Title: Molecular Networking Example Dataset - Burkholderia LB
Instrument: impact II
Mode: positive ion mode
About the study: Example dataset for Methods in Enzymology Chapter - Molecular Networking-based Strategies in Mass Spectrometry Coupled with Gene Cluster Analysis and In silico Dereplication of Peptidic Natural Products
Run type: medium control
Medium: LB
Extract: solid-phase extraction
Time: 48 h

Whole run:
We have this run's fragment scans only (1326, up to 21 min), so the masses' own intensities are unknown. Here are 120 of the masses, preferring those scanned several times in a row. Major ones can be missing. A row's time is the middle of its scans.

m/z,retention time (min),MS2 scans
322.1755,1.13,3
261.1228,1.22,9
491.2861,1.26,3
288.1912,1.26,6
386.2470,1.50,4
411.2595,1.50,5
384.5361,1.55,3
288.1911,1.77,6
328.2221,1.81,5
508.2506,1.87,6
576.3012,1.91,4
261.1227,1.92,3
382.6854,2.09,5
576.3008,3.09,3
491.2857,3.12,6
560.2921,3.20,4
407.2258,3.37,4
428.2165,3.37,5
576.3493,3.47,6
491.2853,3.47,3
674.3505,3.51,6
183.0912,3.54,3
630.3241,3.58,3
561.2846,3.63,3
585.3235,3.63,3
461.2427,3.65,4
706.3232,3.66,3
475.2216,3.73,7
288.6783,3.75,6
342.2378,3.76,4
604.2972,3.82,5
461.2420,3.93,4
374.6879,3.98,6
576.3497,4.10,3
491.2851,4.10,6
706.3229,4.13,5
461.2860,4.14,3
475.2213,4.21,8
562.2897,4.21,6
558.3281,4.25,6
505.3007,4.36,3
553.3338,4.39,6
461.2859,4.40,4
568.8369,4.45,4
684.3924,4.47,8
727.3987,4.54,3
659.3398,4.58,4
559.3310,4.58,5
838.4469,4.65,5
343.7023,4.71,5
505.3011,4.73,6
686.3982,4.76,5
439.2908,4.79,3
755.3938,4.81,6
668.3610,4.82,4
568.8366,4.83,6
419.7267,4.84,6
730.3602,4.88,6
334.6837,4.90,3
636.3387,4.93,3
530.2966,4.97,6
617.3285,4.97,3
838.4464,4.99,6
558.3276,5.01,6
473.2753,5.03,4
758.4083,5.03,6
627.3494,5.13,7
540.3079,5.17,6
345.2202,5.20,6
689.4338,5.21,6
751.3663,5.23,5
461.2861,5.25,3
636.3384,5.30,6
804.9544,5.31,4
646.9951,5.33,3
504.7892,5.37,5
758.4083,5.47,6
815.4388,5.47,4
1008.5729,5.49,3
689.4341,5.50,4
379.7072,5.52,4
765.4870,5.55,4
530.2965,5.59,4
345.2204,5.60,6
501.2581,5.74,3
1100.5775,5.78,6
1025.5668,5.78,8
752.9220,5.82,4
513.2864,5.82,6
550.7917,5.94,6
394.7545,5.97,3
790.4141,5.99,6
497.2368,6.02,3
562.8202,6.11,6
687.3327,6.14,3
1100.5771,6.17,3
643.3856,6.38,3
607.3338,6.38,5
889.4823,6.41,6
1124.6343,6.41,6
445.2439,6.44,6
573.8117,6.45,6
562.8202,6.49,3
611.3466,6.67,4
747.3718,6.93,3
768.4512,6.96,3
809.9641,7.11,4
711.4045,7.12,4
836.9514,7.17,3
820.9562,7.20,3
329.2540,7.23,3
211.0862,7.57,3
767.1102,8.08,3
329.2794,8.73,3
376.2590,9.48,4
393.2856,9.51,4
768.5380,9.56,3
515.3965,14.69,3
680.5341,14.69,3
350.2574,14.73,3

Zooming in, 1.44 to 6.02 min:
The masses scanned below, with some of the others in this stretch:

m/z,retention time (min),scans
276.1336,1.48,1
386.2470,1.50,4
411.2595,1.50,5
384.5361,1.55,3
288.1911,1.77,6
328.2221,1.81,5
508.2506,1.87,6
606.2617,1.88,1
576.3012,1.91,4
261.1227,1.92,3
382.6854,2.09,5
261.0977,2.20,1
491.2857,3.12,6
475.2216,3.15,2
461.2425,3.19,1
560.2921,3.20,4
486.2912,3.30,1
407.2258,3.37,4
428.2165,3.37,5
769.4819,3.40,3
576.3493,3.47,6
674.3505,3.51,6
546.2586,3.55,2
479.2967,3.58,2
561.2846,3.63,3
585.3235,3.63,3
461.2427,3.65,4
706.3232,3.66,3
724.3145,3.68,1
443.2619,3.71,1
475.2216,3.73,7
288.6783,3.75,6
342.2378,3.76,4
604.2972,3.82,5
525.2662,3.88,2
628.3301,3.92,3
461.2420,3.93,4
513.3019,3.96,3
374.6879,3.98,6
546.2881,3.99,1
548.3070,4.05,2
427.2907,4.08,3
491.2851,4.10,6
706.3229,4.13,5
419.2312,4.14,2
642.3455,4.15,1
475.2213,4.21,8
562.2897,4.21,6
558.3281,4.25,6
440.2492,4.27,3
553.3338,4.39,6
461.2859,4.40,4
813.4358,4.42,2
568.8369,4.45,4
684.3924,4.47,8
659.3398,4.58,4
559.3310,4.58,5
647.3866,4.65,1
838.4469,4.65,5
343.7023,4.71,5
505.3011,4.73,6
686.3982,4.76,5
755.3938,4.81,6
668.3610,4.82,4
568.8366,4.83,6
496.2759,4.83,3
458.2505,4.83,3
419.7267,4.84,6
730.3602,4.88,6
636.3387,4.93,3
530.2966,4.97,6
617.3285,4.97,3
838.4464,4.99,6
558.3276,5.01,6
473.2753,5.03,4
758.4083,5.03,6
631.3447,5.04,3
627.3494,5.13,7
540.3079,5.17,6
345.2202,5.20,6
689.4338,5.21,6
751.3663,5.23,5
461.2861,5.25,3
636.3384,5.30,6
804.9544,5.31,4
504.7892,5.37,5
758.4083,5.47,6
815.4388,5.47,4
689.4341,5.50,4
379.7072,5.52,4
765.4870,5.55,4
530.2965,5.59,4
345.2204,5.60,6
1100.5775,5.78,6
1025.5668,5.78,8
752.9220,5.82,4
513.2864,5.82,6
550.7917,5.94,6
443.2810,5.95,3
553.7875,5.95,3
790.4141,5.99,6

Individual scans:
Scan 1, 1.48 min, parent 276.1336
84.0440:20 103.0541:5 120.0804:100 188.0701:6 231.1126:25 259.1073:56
Ion formula C14H18N3O3+; adduct and structure open. Likely class: Carboxylic acids and derivatives.
Fragment ions: 84.0440 C4H6NO+; 103.0541 C8H7+; 120.0804 C8H10N+; 188.0701 C11H10NO2+ (loss of C3H8N2O); 231.1126 C13H15N2O2+ (loss of CH3NO); 259.1073 C14H15N2O3+ (loss of NH3)

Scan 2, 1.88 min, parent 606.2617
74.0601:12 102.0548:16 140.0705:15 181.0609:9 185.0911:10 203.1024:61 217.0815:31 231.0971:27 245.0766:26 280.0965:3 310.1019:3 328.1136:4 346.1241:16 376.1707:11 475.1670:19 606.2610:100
C24H40N5O13+; most likely C24H39N5O13 as [M+H]+. No structure assigned.
Fragment ions: 74.0601 C3H8NO+; 102.0548 C4H8NO2+; 140.0705 C7H10NO2+; 181.0609 C8H9N2O3+; 185.0911 C8H13N2O3+; 203.1024 C8H15N2O4+; 217.0815 C8H13N2O5+; 231.0971 C9H15N2O5+; 245.0766 C9H13N2O6+; 280.0965 C17H14NO3+; 310.1019 C13H16N3O6+; 328.1136 C13H18N3O7+; 346.1241 C13H20N3O8+; 376.1707 C15H26N3O8+; 475.1670 C18H27N4O11+; 606.2610 C24H40N5O13+ precursor

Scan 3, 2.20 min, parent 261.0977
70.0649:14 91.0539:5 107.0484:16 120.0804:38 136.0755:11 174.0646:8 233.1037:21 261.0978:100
Precursor ion composition C12H13N4O3+; no structure assigned.
Fragment ions: 70.0649 C4H8N+; 91.0539 C7H7+; 107.0484 C7H7O+; 120.0804 C8H10N+; 136.0755 C8H10NO+; 233.1037 C11H13N4O2+ (loss of CO); 261.0978 C12H13N4O3+ precursor

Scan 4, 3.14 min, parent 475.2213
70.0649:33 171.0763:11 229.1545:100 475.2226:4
Ion formula C20H35N4O7S+; adduct and structure open.
Fragment ions: 70.0649 C4H8N+; 171.0763 C7H11N2O3+; 229.1545 C11H21N2O3+; 475.2226 C20H35N4O7S+ precursor

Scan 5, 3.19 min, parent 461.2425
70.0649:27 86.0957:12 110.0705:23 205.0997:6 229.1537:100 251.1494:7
Ion formula C20H37N4O6S+; adduct and structure open.
Fragment ions: 70.0649 C4H8N+; 86.0957 C5H12N+; 110.0705 C5H8N3+; 229.1537 C11H21N2O3+

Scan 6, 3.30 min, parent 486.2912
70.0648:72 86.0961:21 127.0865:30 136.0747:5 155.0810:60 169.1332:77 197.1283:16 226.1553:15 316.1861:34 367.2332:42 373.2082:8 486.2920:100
C22H40N5O7+; most likely C22H39N5O7 as [M+H]+. No structure assigned. Likely class: Polypeptides.
Fragment ions: 70.0648 C4H8N+; 86.0961 C5H12N+; 127.0865 C6H11N2O+; 136.0747 C8H10NO+; 155.0810 C7H11N2O2+; 169.1332 C9H17N2O+; 197.1283 C10H17N2O2+; 226.1553 C11H20N3O2+; 316.1861 C14H26N3O5+; 367.2332 C18H31N4O4+; 373.2082 C16H29N4O6+; 486.2920 C22H40N5O7+ precursor

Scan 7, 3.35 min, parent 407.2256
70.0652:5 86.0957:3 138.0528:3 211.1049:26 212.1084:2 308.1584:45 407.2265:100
C18H32N4NaO5+; most likely C18H32N4O5 as [M+Na]+. No structure assigned.
Chance of each structure for C18H32N4O5 [M+Na]+: CCC(C)C(N)C(=O)NCC(=O)N1CCCC1C(=O)NC(C(=O)O)C(C)C (in silico): 12%; CC(C)CC(N)C(=O)NCC(=O)N1CCCC1C(=O)NC(C(=O)O)C(C)C (in silico): 12%; something else: 76%
Fragment ions: 70.0652 C4H8N+; 86.0957 C5H12N+; 138.0528 C5H9NNaO2+; 211.1049 C8H16N2NaO3+; 407.2265 C18H32N4NaO5+ precursor

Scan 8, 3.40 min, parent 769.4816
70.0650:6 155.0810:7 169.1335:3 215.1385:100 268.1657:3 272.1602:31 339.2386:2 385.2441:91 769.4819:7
Appears at about the same time as scan 7, and together they fit one molecule, C18H32N4O5, as [M+Na]+ there and [2M+H]+ here. That would make the ion C36H65N8O10+.
Fragment ions: 70.0650 C4H8N+; 155.0810 C7H11N2O2+; 215.1385 C10H19N2O3+; 769.4819 C36H65N8O10+ precursor

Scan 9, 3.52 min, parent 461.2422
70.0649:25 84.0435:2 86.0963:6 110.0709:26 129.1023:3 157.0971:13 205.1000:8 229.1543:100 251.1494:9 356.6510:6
C20H37N4O6S+; most likely C20H36N4O6S as [M+H]+. No structure assigned.
Chance of each structure for C20H36N4O6S [M+H]+: CCC(C)C(NC(=O)C1CCCN1C(=O)C(CCSC)NC(=O)C(N)C(C)O)C(=O)O (in silico): 11%; CSCCC(NC(=O)C(N)C(C)O)C(=O)N1CCCC1C(=O)NC(CC(C)C)C(=O)O (in silico): 5%; something else: 84%
Fragment ions: 70.0649 C4H8N+; 86.0963 C5H12N+; 110.0709 C5H8N3+; 157.0971 C7H13N2O2+; 229.1543 C11H21N2O3+

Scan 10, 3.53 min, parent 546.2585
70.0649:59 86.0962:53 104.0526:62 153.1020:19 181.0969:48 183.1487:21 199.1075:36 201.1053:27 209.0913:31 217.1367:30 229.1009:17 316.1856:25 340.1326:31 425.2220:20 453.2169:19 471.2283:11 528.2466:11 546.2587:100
C23H40N5O8S+; most likely C23H39N5O8S as [M+H]+. No structure assigned.
Fragment ions: 70.0649 C4H8N+; 86.0962 C5H12N+; 104.0526 C4H10NS+; 153.1020 C8H13N2O+; 181.0969 C9H13N2O2+; 183.1487 C10H19N2O+; 199.1075 C9H15N2O3+; 201.1053 C9H17N2OS+; 209.0913 C10H13N2O3+; 217.1367 C10H21N2OS+; 316.1856 C14H26N3O5+; 340.1326 C15H22N3O4S+; 453.2169 C21H33N4O5S+ (loss of C2H7NO3); 528.2466 C23H38N5O7S+ (loss of H2O); 546.2587 C23H40N5O8S+ precursor

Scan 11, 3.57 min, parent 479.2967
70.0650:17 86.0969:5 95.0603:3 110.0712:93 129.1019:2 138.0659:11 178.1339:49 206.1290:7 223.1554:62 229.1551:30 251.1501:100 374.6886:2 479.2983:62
Ion formula C23H39N6O5+; adduct and structure open.
Fragment ions: 70.0650 C4H8N+; 86.0969 C5H12N+; 110.0712 C5H8N3+; 138.0659 C6H8N3O+; 178.1339 C10H16N3+; 206.1290 C11H16N3O+; 223.1554 C11H19N4O+; 229.1551 C11H21N2O3+; 251.1501 C12H19N4O2+; 479.2983 C23H39N6O5+ precursor

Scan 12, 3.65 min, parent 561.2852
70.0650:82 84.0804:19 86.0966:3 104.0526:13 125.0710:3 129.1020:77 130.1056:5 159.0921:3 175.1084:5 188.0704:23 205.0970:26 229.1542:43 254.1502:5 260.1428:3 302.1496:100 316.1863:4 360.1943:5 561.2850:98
C27H41N6O5S+; most likely C27H40N6O5S as [M+H]+. No structure assigned.
Chance of each structure for C27H40N6O5S [M+H]+: CSCCC(N)C(=O)NC(CCCCN)C(=O)N1CCCC1C(=O)NC(Cc1c[nH]c2ccccc12)C(=O)O (in silico): 20%; something else: 80%
Fragment ions: 70.0650 C4H8N+; 84.0804 C5H10N+; 104.0526 C4H10NS+; 129.1020 C6H13N2O+; 188.0704 C11H10NO2+; 205.0970 C11H13N2O2+; 229.1542 C11H21N2O3+; 254.1502 C12H20N3O3+; 316.1863 C14H26N3O5+; 561.2850 C27H41N6O5S+ precursor

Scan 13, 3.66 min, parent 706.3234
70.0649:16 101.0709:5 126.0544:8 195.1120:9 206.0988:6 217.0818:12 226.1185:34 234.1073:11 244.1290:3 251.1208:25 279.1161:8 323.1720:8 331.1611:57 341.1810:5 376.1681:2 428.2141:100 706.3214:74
C32H48N7O9S+; most likely C32H47N7O9S as [M+H]+. No structure assigned.
Chance of each structure for C32H47N7O9S [M+H]+: CSCCC(N)C(=O)NC(Cc1ccccc1)C(=O)N1CCCC1C(=O)N1CCCC1C(=O)NC(CCC(N)=O)C(=O)NC(CO)C(=O)O (in silico): 19%; something else: 81%
Fragment ions: 70.0649 C4H8N+; 101.0709 C4H9N2O+; 126.0544 C6H8NO2+; 195.1120 C10H15N2O2+; 226.1185 C10H16N3O3+; 234.1073 C8H16N3O5+; 251.1208 C13H19N2OS+; 331.1611 C13H23N4O6+; 706.3214 C32H48N7O9S+ precursor

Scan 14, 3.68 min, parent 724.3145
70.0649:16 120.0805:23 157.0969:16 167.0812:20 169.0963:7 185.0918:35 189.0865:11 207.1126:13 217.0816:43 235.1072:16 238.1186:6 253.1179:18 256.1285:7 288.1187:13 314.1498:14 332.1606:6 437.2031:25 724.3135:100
C31H46N7O13+; most likely C31H45N7O13 as [M+H]+. No structure assigned.
Fragment ions: 70.0649 C4H8N+; 120.0805 C8H10N+; 157.0969 C7H13N2O2+; 167.0812 C8H11N2O2+; 169.0963 C8H13N2O2+; 185.0918 C8H13N2O3+; 189.0865 C7H13N2O4+; 207.1126 C11H15N2O2+; 217.0816 C8H13N2O5+; 235.1072 C12H15N2O3+; 238.1186 C11H16N3O3+; 256.1285 C11H18N3O4+; 314.1498 C17H20N3O3+; 437.2031 C20H29N4O7+; 724.3135 C31H46N7O13+ precursor

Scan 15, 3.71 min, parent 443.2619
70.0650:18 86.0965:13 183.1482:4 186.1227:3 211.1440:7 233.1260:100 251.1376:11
Ion formula C22H36N4NaO4+; adduct and structure open.
Fragment ions: 70.0650 C4H8N+; 86.0965 C5H12N+; 183.1482 C10H19N2O+; 211.1440 C11H19N2O2+; 233.1260 C11H18N2NaO2+; 251.1376 C13H19N2O3+

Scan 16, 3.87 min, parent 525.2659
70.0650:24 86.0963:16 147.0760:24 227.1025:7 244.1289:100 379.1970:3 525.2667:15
Ion formula C23H37N6O8+; adduct and structure open.
Fragment ions: 70.0650 C4H8N+; 86.0963 C5H12N+; 147.0760 C5H11N2O3+; 244.1289 C10H18N3O4+; 525.2667 C23H37N6O8+ precursor

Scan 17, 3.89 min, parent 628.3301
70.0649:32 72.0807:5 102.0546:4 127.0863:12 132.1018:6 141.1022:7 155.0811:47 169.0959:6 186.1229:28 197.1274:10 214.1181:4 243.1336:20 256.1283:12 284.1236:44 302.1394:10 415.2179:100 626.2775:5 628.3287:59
C27H46N7O10+; most likely C27H45N7O10 as [M+H]+. No structure assigned.
Fragment ions: 70.0649 C4H8N+; 72.0807 C4H10N+; 102.0546 C4H8NO2+; 127.0863 C6H11N2O+; 132.1018 C6H14NO2+; 141.1022 C7H13N2O+; 155.0811 C7H11N2O2+; 169.0959 C8H13N2O2+; 186.1229 C8H16N3O2+; 197.1274 C10H17N2O2+; 214.1181 C9H16N3O3+; 256.1283 C11H18N3O4+; 302.1394 C18H16N5+; 415.2179 C18H31N4O7+; 628.3287 C27H46N7O10+ precursor

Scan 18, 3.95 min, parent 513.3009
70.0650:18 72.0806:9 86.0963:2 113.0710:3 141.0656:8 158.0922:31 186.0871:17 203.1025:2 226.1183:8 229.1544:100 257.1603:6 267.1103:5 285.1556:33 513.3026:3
C23H41N6O7+; most likely C23H40N6O7 as [M+H]+. No structure assigned.
Chance of each structure for C23H40N6O7 [M+H]+: CCC(C)C(NC(=O)C1CCCN1C(=O)C(NC(=O)C(C)NC(=O)C(N)CC(N)=O)C(C)C)C(=O)O (in silico): 10%; CC(C)CC(NC(=O)C1CCCN1C(=O)C(NC(=O)C(C)NC(=O)C(N)CC(N)=O)C(C)C)C(=O)O (in silico): 4%; something else: 86%
Fragment ions: 70.0650 C4H8N+; 72.0806 C4H10N+; 141.0656 C6H9N2O2+; 158.0922 C6H12N3O2+; 186.0871 C7H12N3O3+; 226.1183 C10H16N3O3+; 229.1544 C11H21N2O3+; 257.1603 C11H21N4O3+; 285.1556 C12H21N4O4+; 513.3026 C23H41N6O7+ precursor

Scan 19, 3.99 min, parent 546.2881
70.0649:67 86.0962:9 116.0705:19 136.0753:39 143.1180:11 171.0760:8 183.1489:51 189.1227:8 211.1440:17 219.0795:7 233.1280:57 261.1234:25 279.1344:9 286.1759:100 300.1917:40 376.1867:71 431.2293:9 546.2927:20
C27H40N5O7+; most likely C27H39N5O7 as [M+H]+. No structure assigned.
Fragment ions: 70.0649 C4H8N+; 86.0962 C5H12N+; 116.0705 C5H10NO2+; 136.0753 C8H10NO+; 143.1180 C7H15N2O+; 171.0760 C7H11N2O3+; 183.1489 C10H19N2O+; 189.1227 C8H17N2O3+; 211.1440 C11H19N2O2+; 219.0795 C16H11O+; 233.1280 C13H17N2O2+; 261.1234 C14H17N2O3+; 279.1344 C14H19N2O4+; 286.1759 C13H24N3O4+; 300.1917 C14H26N3O4+; 376.1867 C19H26N3O5+; 546.2927 C27H40N5O7+ precursor

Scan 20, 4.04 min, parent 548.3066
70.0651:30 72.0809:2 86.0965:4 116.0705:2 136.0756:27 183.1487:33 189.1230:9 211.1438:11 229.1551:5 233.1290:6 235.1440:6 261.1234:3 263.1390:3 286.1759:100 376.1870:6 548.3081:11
C27H42N5O7+; most likely C27H41N5O7 as [M+H]+. No structure assigned.
Chance of each structure for C27H41N5O7 [M+H]+: CC(C)CC(NC(=O)C1CCCN1C(=O)C(NC(=O)C(N)Cc1ccc(O)cc1)C(C)C)C(=O)NCC(=O)O (in silico): 7%; CCC(C)C(NC(=O)C1CCCN1C(=O)C(NC(=O)C(N)Cc1ccc(O)cc1)C(C)C)C(=O)NCC(=O)O (in silico): 4%; something else: 89%
Fragment ions: 70.0651 C4H8N+; 86.0965 C5H12N+; 136.0756 C8H10NO+; 183.1487 C10H19N2O+; 189.1230 C8H17N2O3+; 211.1438 C11H19N2O2+; 229.1551 C11H21N2O3+; 235.1440 C13H19N2O2+; 286.1759 C13H24N3O4+; 548.3081 C27H42N5O7+ precursor

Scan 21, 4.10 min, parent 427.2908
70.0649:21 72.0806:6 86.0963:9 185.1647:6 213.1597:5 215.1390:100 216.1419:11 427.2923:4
C21H39N4O5+; most likely C21H38N4O5 as [M+H]+. No structure assigned.
Chance of each structure for C21H38N4O5 [M+H]+: CC(C)CC(NC(=O)C(N)C(C)C)C(=O)N1CCCC1C(=O)NC(C(=O)O)C(C)C: 15%; CCC(C)C(NC(=O)C(N)C(C)C)C(=O)N1CCCC1C(=O)NC(C(=O)O)C(C)C (in silico): 7%; something else: 78%
Fragment ions: 70.0649 C4H8N+; 72.0806 C4H10N+; 86.0963 C5H12N+; 185.1647 C10H21N2O+; 213.1597 C11H21N2O2+; 215.1390 C10H19N2O3+; 427.2923 C21H39N4O5+ precursor

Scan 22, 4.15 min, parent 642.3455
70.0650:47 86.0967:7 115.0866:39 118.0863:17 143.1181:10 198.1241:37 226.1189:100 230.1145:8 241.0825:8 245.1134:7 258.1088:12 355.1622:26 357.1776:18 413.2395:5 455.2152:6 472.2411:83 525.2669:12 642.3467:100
C28H48N7O10+; most likely C28H47N7O10 as [M+H]+. No structure assigned.
Fragment ions: 70.0650 C4H8N+; 86.0967 C5H12N+; 115.0866 C5H11N2O+; 118.0863 C5H12NO2+; 143.1181 C7H15N2O+; 198.1241 C9H16N3O2+; 226.1189 C10H16N3O3+; 230.1145 C10H12N7+; 241.0825 C11H9N6O+; 355.1622 C17H25NO7+•; 413.2395 C19H33N4O6+; 455.2152 C25H31N2O6+; 642.3467 C28H48N7O10+ precursor

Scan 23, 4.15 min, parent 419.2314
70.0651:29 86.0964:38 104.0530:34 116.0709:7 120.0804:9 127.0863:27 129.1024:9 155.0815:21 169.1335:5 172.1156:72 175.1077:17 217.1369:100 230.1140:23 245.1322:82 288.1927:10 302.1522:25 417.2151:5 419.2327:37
C18H35N4O5S+; most likely C18H34N4O5S as [M+H]+. No structure assigned. Likely class: Polypeptides.
Chance of each structure for C18H34N4O5S [M+H]+: CSCCC(N)C(=O)NC(CC(C)C)C(=O)NCC(=O)NC(C(=O)O)C(C)C (in silico): 7%; CCC(C)C(NC(=O)C(N)CCSC)C(=O)NCC(=O)NC(C(=O)O)C(C)C (in silico): 5%; something else: 88%
Fragment ions: 70.0651 C4H8N+; 86.0964 C5H12N+; 104.0530 C4H10NS+; 116.0709 C5H10NO2+; 120.0804 C8H10N+; 127.0863 C6H11N2O+; 129.1024 C6H13N2O+; 155.0815 C7H11N2O2+; 169.1335 C9H17N2O+; 172.1156 C9H18NS+; 175.1077 C7H15N2O3+; 217.1369 C10H21N2OS+; 245.1322 C11H21N2O2S+; 302.1522 C13H24N3O3S+; 419.2327 C18H35N4O5S+ precursor

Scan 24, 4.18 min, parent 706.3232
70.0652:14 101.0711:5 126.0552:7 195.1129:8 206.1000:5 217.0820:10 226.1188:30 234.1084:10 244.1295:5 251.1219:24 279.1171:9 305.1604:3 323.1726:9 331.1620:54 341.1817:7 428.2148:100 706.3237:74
C32H48N7O9S+; most likely C32H47N7O9S as [M+H]+. No structure assigned.
Chance of each structure for C32H47N7O9S [M+H]+: CSCCC(N)C(=O)NC(Cc1ccccc1)C(=O)N1CCCC1C(=O)N1CCCC1C(=O)NC(CCC(N)=O)C(=O)NC(CO)C(=O)O (in silico): 19%; something else: 81%
Fragment ions: 70.0652 C4H8N+; 101.0711 C4H9N2O+; 126.0552 C6H8NO2+; 195.1129 C10H15N2O2+; 226.1188 C10H16N3O3+; 341.1817 C15H25N4O5+; 706.3237 C32H48N7O9S+ precursor

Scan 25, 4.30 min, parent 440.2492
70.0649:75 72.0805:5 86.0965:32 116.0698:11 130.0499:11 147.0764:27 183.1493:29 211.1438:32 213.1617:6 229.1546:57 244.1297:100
C20H34N5O6+; most likely C20H33N5O6 as [M+H]+. No structure assigned. Likely class: Polypeptides.
Chance of each structure for C20H33N5O6 [M+H]+: CC(C)C(NC(=O)C1CCCN1)C(=O)N1CCCC1C(=O)NC(CCC(N)=O)C(=O)O (in silico): 7%; CC(C)C(N)C(=O)N1CCCC1C(=O)N1CCCC1C(=O)NC(CCC(N)=O)C(=O)O (in silico): 3%; something else: 90%
Fragment ions: 70.0649 C4H8N+; 72.0805 C4H10N+; 86.0965 C5H12N+; 116.0698 C5H10NO2+; 130.0499 C5H8NO3+; 147.0764 C5H11N2O3+; 183.1493 C10H19N2O+; 211.1438 C11H19N2O2+; 229.1546 C11H21N2O3+

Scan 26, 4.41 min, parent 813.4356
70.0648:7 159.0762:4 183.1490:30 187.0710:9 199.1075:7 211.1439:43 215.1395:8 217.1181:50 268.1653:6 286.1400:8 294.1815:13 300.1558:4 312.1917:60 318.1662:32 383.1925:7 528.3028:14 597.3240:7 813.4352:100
C36H61N8O13+; most likely C36H60N8O13 as [M+H]+. No structure assigned.
Fragment ions: 70.0648 C4H8N+; 159.0762 C6H11N2O3+; 183.1490 C10H19N2O+; 187.0710 C7H11N2O4+; 199.1075 C9H15N2O3+; 211.1439 C11H19N2O2+; 215.1395 C10H19N2O3+; 268.1653 C13H22N3O3+; 294.1815 C15H24N3O3+; 528.3028 C24H42N5O8+; 813.4352 C36H61N8O13+ precursor

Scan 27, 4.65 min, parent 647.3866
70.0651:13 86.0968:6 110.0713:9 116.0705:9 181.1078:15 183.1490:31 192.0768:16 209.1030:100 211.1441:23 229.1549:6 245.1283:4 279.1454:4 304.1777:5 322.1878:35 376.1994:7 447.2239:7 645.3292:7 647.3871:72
C31H51N8O7+; most likely C31H50N8O7 as [M+H]+. No structure assigned.
Fragment ions: 70.0651 C4H8N+; 86.0968 C5H12N+; 110.0713 C5H8N3+; 116.0705 C5H10NO2+; 181.1078 C8H13N4O+; 183.1490 C10H19N2O+; 192.0768 C9H10N3O2+; 209.1030 C9H13N4O2+; 211.1441 C11H19N2O2+; 229.1549 C11H21N2O3+; 447.2239 C22H31N4O6+; 647.3871 C31H51N8O7+ precursor

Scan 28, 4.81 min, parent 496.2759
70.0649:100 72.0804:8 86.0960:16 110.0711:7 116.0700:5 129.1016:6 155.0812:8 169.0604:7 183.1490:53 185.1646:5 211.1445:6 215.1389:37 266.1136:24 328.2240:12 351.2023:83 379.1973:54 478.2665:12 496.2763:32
C23H38N5O7+; most likely C23H37N5O7 as [M+H]+. No structure assigned.
Chance of each structure for C23H37N5O7 [M+H]+: CCC(C)C(NC(=O)C1CCCN1C(=O)CNC(=O)C1CCC(=O)N1)C(=O)NC(C(=O)O)C(C)C (in silico): 8%; CC(C)CC(NC(=O)C1CCCN1C(=O)CNC(=O)C1CCC(=O)N1)C(=O)NC(C(=O)O)C(C)C (in silico): 6%; something else: 86%
Fragment ions: 70.0649 C4H8N+; 72.0804 C4H10N+; 86.0960 C5H12N+; 110.0711 C5H8N3+; 116.0700 C5H10NO2+; 129.1016 C6H13N2O+; 155.0812 C7H11N2O2+; 169.0604 C7H9N2O3+; 183.1490 C10H19N2O+; 185.1646 C10H21N2O+; 211.1445 C11H19N2O2+; 215.1389 C10H19N2O3+; 266.1136 C12H16N3O4+; 351.2023 C17H27N4O4+; 379.1973 C18H27N4O5+; 478.2665 C23H36N5O6+ (loss of H2O); 496.2763 C23H38N5O7+ precursor

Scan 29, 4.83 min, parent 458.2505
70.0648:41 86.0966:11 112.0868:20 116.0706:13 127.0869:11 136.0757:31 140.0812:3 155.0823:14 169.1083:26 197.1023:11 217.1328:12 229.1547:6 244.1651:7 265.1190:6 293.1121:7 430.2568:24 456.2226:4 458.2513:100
C22H32N7O4+; most likely C22H31N7O4 as [M+H]+. No structure assigned.
Chance of each structure for C22H31N7O4 [M+H]+: N=C(N)NCCCC1NC(=O)C(Cc2ccccc2)NC(=O)C2CCCN2C(=O)CNC1=O (in silico): 7%; N=C(N)NCCCC1NC(=O)CNC(=O)C2CCCN2C(=O)C(Cc2ccccc2)NC1=O (in silico): 6%; something else: 87%
Fragment ions: 70.0648 C4H8N+; 86.0966 C5H12N+; 112.0868 C5H10N3+; 116.0706 C5H10NO2+; 127.0869 C6H11N2O+; 136.0757 C8H10NO+; 140.0812 C6H10N3O+; 169.1083 C7H13N4O+; 197.1023 C8H13N4O2+; 217.1328 C13H17N2O+; 229.1547 C11H21N2O3+; 244.1651 C11H22N3O3+; 265.1190 C14H13N6+; 293.1121 C12H15N5O4+•; 430.2568 C21H32N7O3+ (loss of CO); 458.2513 C22H32N7O4+ precursor

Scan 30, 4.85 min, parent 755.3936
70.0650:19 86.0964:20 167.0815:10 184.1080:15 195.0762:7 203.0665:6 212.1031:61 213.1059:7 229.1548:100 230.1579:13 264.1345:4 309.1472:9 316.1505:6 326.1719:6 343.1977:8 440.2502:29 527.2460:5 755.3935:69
C33H55N8O12+; most likely C33H54N8O12 as [M+H]+. No structure assigned.
Fragment ions: 70.0650 C4H8N+; 86.0964 C5H12N+; 167.0815 C8H11N2O2+; 184.1080 C8H14N3O2+; 195.0762 C9H11N2O3+; 212.1031 C9H14N3O3+; 229.1548 C11H21N2O3+; 309.1472 C20H21O3+; 326.1719 C16H20N7O+; 440.2502 C20H34N5O6+; 755.3935 C33H55N8O12+ precursor

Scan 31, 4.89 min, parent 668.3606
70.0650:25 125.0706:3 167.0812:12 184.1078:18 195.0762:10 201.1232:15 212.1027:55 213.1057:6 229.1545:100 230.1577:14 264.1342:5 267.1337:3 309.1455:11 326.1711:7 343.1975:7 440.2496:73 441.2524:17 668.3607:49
C30H50N7O10+; most likely C30H49N7O10 as [M+H]+. No structure assigned.
Fragment ions: 70.0650 C4H8N+; 167.0812 C8H11N2O2+; 184.1078 C8H14N3O2+; 195.0762 C9H11N2O3+; 201.1232 C9H17N2O3+; 212.1027 C9H14N3O3+; 229.1545 C11H21N2O3+; 264.1342 C13H18N3O3+; 309.1455 C16H17N6O+; 343.1975 C15H27N4O5+; 668.3607 C30H50N7O10+ precursor

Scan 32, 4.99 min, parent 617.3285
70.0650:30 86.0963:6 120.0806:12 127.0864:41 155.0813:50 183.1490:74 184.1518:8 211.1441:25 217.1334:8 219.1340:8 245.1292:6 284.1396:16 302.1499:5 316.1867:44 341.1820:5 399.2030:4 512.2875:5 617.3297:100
C30H45N6O8+; most likely C30H44N6O8 as [M+H]+. No structure assigned.
Chance of each structure for C30H44N6O8 [M+H]+: CC(C)CC(NC(=O)C1CCCN1C(=O)C(Cc1ccccc1)NC(=O)C1CCCN1C(=O)CN)C(=O)NC(CO)C(=O)O (in silico): 8%; CCC(C)C(NC(=O)C1CCCN1C(=O)C(Cc1ccccc1)NC(=O)C1CCCN1C(=O)CN)C(=O)NC(CO)C(=O)O (in silico): 8%; something else: 84%
Fragment ions: 70.0650 C4H8N+; 86.0963 C5H12N+; 120.0806 C8H10N+; 127.0864 C6H11N2O+; 155.0813 C7H11N2O2+; 183.1490 C10H19N2O+; 211.1441 C11H19N2O2+; 217.1334 C13H17N2O+; 284.1396 C16H18N3O2+; 302.1499 C16H20N3O3+; 316.1867 C14H26N3O5+; 341.1820 C15H25N4O5+; 617.3297 C30H45N6O8+ precursor

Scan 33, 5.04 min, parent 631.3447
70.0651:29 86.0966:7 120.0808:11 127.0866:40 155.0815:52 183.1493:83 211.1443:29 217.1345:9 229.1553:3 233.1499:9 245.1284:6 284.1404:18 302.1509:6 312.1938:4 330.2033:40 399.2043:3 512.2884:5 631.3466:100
C31H47N6O8+; most likely C31H46N6O8 as [M+H]+. No structure assigned.
Fragment ions: 70.0651 C4H8N+; 86.0966 C5H12N+; 120.0808 C8H10N+; 127.0866 C6H11N2O+; 155.0815 C7H11N2O2+; 183.1493 C10H19N2O+; 211.1443 C11H19N2O2+; 245.1284 C14H17N2O2+; 284.1404 C18H20O3+•; 631.3466 C31H47N6O8+ precursor

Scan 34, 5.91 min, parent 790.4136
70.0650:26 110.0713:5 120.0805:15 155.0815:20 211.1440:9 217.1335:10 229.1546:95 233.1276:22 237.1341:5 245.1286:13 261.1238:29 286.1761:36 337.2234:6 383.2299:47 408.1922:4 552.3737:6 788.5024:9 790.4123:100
[M+H]+ of C41H55N7O9; a weak lead is CCC(C)C(NC(=O)C1CCCN1C(=O)CNC(=O)C1CCCN1C(=O)C(Cc1ccccc1)NC(=O)C1CCCN1C(=O)C(N)Cc1ccc(O)cc1)C(=O)O or something close to it.
Fragment ions: 70.0650 C4H8N+; 110.0713 C5H8N3+; 120.0805 C8H10N+; 155.0815 C7H11N2O2+; 211.1440 C11H19N2O2+; 217.1335 C13H17N2O+; 229.1546 C11H21N2O3+; 233.1276 C13H17N2O2+; 237.1341 C11H17N4O2+; 245.1286 C14H17N2O2+; 261.1238 C14H17N2O3+; 337.2234 C17H29N4O3+; 790.4123 C41H56N7O9+ precursor

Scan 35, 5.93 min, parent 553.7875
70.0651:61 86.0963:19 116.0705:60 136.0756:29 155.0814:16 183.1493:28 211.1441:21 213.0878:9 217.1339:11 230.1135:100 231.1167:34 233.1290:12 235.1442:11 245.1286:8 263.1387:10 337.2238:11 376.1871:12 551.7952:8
By mass alone: 155.0814 C7H11N2O2+, 136.0756 C8H10NO+, 116.0705 C5H10NO2+, 86.0963 C5H12N+, 70.0651 C4H8N+. No confident formula. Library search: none.

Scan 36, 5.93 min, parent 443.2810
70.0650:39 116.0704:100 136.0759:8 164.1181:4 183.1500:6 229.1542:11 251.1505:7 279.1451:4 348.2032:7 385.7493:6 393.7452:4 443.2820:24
By mass alone: 136.0759 C8H10NO+, 116.0704 C5H10NO2+, 70.0650 C4H8N+. No confident formula. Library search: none.

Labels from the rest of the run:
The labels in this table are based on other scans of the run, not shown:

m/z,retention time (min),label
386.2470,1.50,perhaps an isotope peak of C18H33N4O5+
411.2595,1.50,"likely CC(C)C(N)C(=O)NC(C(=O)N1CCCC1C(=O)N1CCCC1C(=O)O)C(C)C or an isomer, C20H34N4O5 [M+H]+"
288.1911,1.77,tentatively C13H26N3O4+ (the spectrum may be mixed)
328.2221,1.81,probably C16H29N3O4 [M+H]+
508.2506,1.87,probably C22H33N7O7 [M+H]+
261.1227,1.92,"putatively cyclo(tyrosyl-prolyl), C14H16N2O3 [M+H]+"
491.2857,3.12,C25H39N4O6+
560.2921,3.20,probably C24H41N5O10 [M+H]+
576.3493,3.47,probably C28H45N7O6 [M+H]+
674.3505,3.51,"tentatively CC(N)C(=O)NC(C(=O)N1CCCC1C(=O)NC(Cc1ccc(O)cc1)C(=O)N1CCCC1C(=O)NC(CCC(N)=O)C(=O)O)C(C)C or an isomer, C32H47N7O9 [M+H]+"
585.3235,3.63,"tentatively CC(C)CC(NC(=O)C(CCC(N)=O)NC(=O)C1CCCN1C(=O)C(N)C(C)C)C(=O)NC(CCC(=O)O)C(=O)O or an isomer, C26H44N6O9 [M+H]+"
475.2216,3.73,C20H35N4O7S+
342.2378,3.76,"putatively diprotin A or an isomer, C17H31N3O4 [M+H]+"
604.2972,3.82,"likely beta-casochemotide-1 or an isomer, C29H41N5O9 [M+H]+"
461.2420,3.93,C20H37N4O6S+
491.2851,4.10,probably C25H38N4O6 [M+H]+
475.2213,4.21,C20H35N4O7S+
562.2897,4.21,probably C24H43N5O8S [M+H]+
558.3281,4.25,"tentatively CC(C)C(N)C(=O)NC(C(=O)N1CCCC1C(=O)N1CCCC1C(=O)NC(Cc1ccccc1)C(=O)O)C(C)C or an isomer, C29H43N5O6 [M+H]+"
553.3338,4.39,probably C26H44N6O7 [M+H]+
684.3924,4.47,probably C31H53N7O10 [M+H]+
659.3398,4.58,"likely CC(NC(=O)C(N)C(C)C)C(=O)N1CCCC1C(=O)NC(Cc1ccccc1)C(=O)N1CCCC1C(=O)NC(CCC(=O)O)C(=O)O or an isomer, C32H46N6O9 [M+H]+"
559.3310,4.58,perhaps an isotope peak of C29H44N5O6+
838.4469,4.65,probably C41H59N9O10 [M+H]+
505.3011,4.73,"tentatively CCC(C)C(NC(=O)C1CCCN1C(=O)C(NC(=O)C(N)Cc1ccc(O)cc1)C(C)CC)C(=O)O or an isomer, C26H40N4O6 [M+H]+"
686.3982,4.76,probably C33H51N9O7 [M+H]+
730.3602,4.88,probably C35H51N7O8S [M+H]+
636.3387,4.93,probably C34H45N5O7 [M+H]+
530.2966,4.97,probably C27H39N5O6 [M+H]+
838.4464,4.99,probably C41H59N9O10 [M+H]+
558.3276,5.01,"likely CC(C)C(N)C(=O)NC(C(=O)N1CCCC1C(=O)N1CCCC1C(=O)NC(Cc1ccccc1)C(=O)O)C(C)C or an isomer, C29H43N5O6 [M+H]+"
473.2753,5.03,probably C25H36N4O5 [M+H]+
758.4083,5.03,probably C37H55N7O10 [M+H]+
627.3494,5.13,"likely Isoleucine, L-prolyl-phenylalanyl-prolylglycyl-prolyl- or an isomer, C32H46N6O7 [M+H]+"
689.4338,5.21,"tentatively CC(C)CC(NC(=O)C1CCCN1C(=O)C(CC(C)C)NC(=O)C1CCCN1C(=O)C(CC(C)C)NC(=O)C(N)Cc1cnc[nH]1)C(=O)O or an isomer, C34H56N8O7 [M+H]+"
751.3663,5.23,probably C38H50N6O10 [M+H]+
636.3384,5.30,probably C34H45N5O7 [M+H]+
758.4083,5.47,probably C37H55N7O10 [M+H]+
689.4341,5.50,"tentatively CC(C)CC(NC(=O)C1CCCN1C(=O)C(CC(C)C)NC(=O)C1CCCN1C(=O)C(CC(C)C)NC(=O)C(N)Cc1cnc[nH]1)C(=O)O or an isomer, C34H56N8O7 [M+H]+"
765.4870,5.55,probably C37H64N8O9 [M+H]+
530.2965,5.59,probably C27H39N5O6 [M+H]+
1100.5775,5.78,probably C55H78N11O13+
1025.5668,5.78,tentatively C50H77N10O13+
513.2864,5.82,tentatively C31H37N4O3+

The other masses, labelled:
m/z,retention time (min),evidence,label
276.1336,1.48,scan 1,C14H18N3O3+
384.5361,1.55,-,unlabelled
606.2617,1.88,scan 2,probably C24H39N5O13 [M+H]+
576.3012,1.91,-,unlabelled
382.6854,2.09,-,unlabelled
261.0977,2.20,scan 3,C12H13N4O3+
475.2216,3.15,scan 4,C20H35N4O7S+
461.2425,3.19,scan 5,C20H37N4O6S+
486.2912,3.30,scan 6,probably C22H39N5O7 [M+H]+
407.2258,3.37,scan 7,probably C18H32N4O5 [M+Na]+
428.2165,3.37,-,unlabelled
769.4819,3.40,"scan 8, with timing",probably [2M+H]+ of the molecule that gives 407.2258 (C18H32N4O5)
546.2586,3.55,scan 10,probably C23H39N5O8S [M+H]+
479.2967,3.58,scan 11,C23H39N6O5+
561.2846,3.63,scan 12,probably C27H40N6O5S [M+H]+
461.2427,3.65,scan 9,probably C20H36N4O6S [M+H]+
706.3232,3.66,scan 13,probably C32H47N7O9S [M+H]+
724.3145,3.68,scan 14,probably C31H45N7O13 [M+H]+
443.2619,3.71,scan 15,C22H36N4NaO4+
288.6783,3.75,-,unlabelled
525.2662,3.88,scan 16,C23H37N6O8+
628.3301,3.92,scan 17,probably C27H45N7O10 [M+H]+
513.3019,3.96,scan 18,probably C23H40N6O7 [M+H]+
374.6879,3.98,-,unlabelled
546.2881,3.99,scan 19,probably C27H39N5O7 [M+H]+
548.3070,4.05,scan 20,probably C27H41N5O7 [M+H]+
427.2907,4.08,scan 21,probably C21H38N4O5 [M+H]+
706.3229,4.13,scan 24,probably C32H47N7O9S [M+H]+
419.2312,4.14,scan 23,probably C18H34N4O5S [M+H]+
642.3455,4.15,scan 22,probably C28H47N7O10 [M+H]+
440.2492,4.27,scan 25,probably C20H33N5O6 [M+H]+
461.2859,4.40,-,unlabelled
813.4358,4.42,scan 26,probably C36H60N8O13 [M+H]+
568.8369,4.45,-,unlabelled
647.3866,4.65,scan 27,probably C31H50N8O7 [M+H]+
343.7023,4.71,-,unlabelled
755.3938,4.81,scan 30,probably C33H54N8O12 [M+H]+
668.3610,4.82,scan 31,probably C30H49N7O10 [M+H]+
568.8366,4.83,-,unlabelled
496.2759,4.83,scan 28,probably C23H37N5O7 [M+H]+
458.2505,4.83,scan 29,probably C22H31N7O4 [M+H]+
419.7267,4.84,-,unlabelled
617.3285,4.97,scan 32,probably C30H44N6O8 [M+H]+
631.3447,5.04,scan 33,probably C31H46N6O8 [M+H]+
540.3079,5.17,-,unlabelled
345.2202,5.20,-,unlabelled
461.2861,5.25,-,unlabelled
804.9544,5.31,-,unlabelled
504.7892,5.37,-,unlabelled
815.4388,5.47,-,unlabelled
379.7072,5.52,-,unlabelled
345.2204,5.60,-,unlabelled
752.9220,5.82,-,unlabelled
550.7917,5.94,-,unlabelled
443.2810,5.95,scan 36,unlabelled
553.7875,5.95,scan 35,unlabelled
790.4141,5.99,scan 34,"tentatively CCC(C)C(NC(=O)C1CCCN1C(=O)CNC(=O)C1CCCN1C(=O)C(Cc1ccccc1)NC(=O)C1CCCN1C(=O)C(N)Cc1ccc(O)cc1)C(=O)O or an isomer, C41H55N7O9 [M+H]+"

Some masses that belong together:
- At 3.37 min, 2 masses probably come from one molecule, C18H32N4O5: 407.2258 [M+Na]+ and 769.4819 [2M+H]+.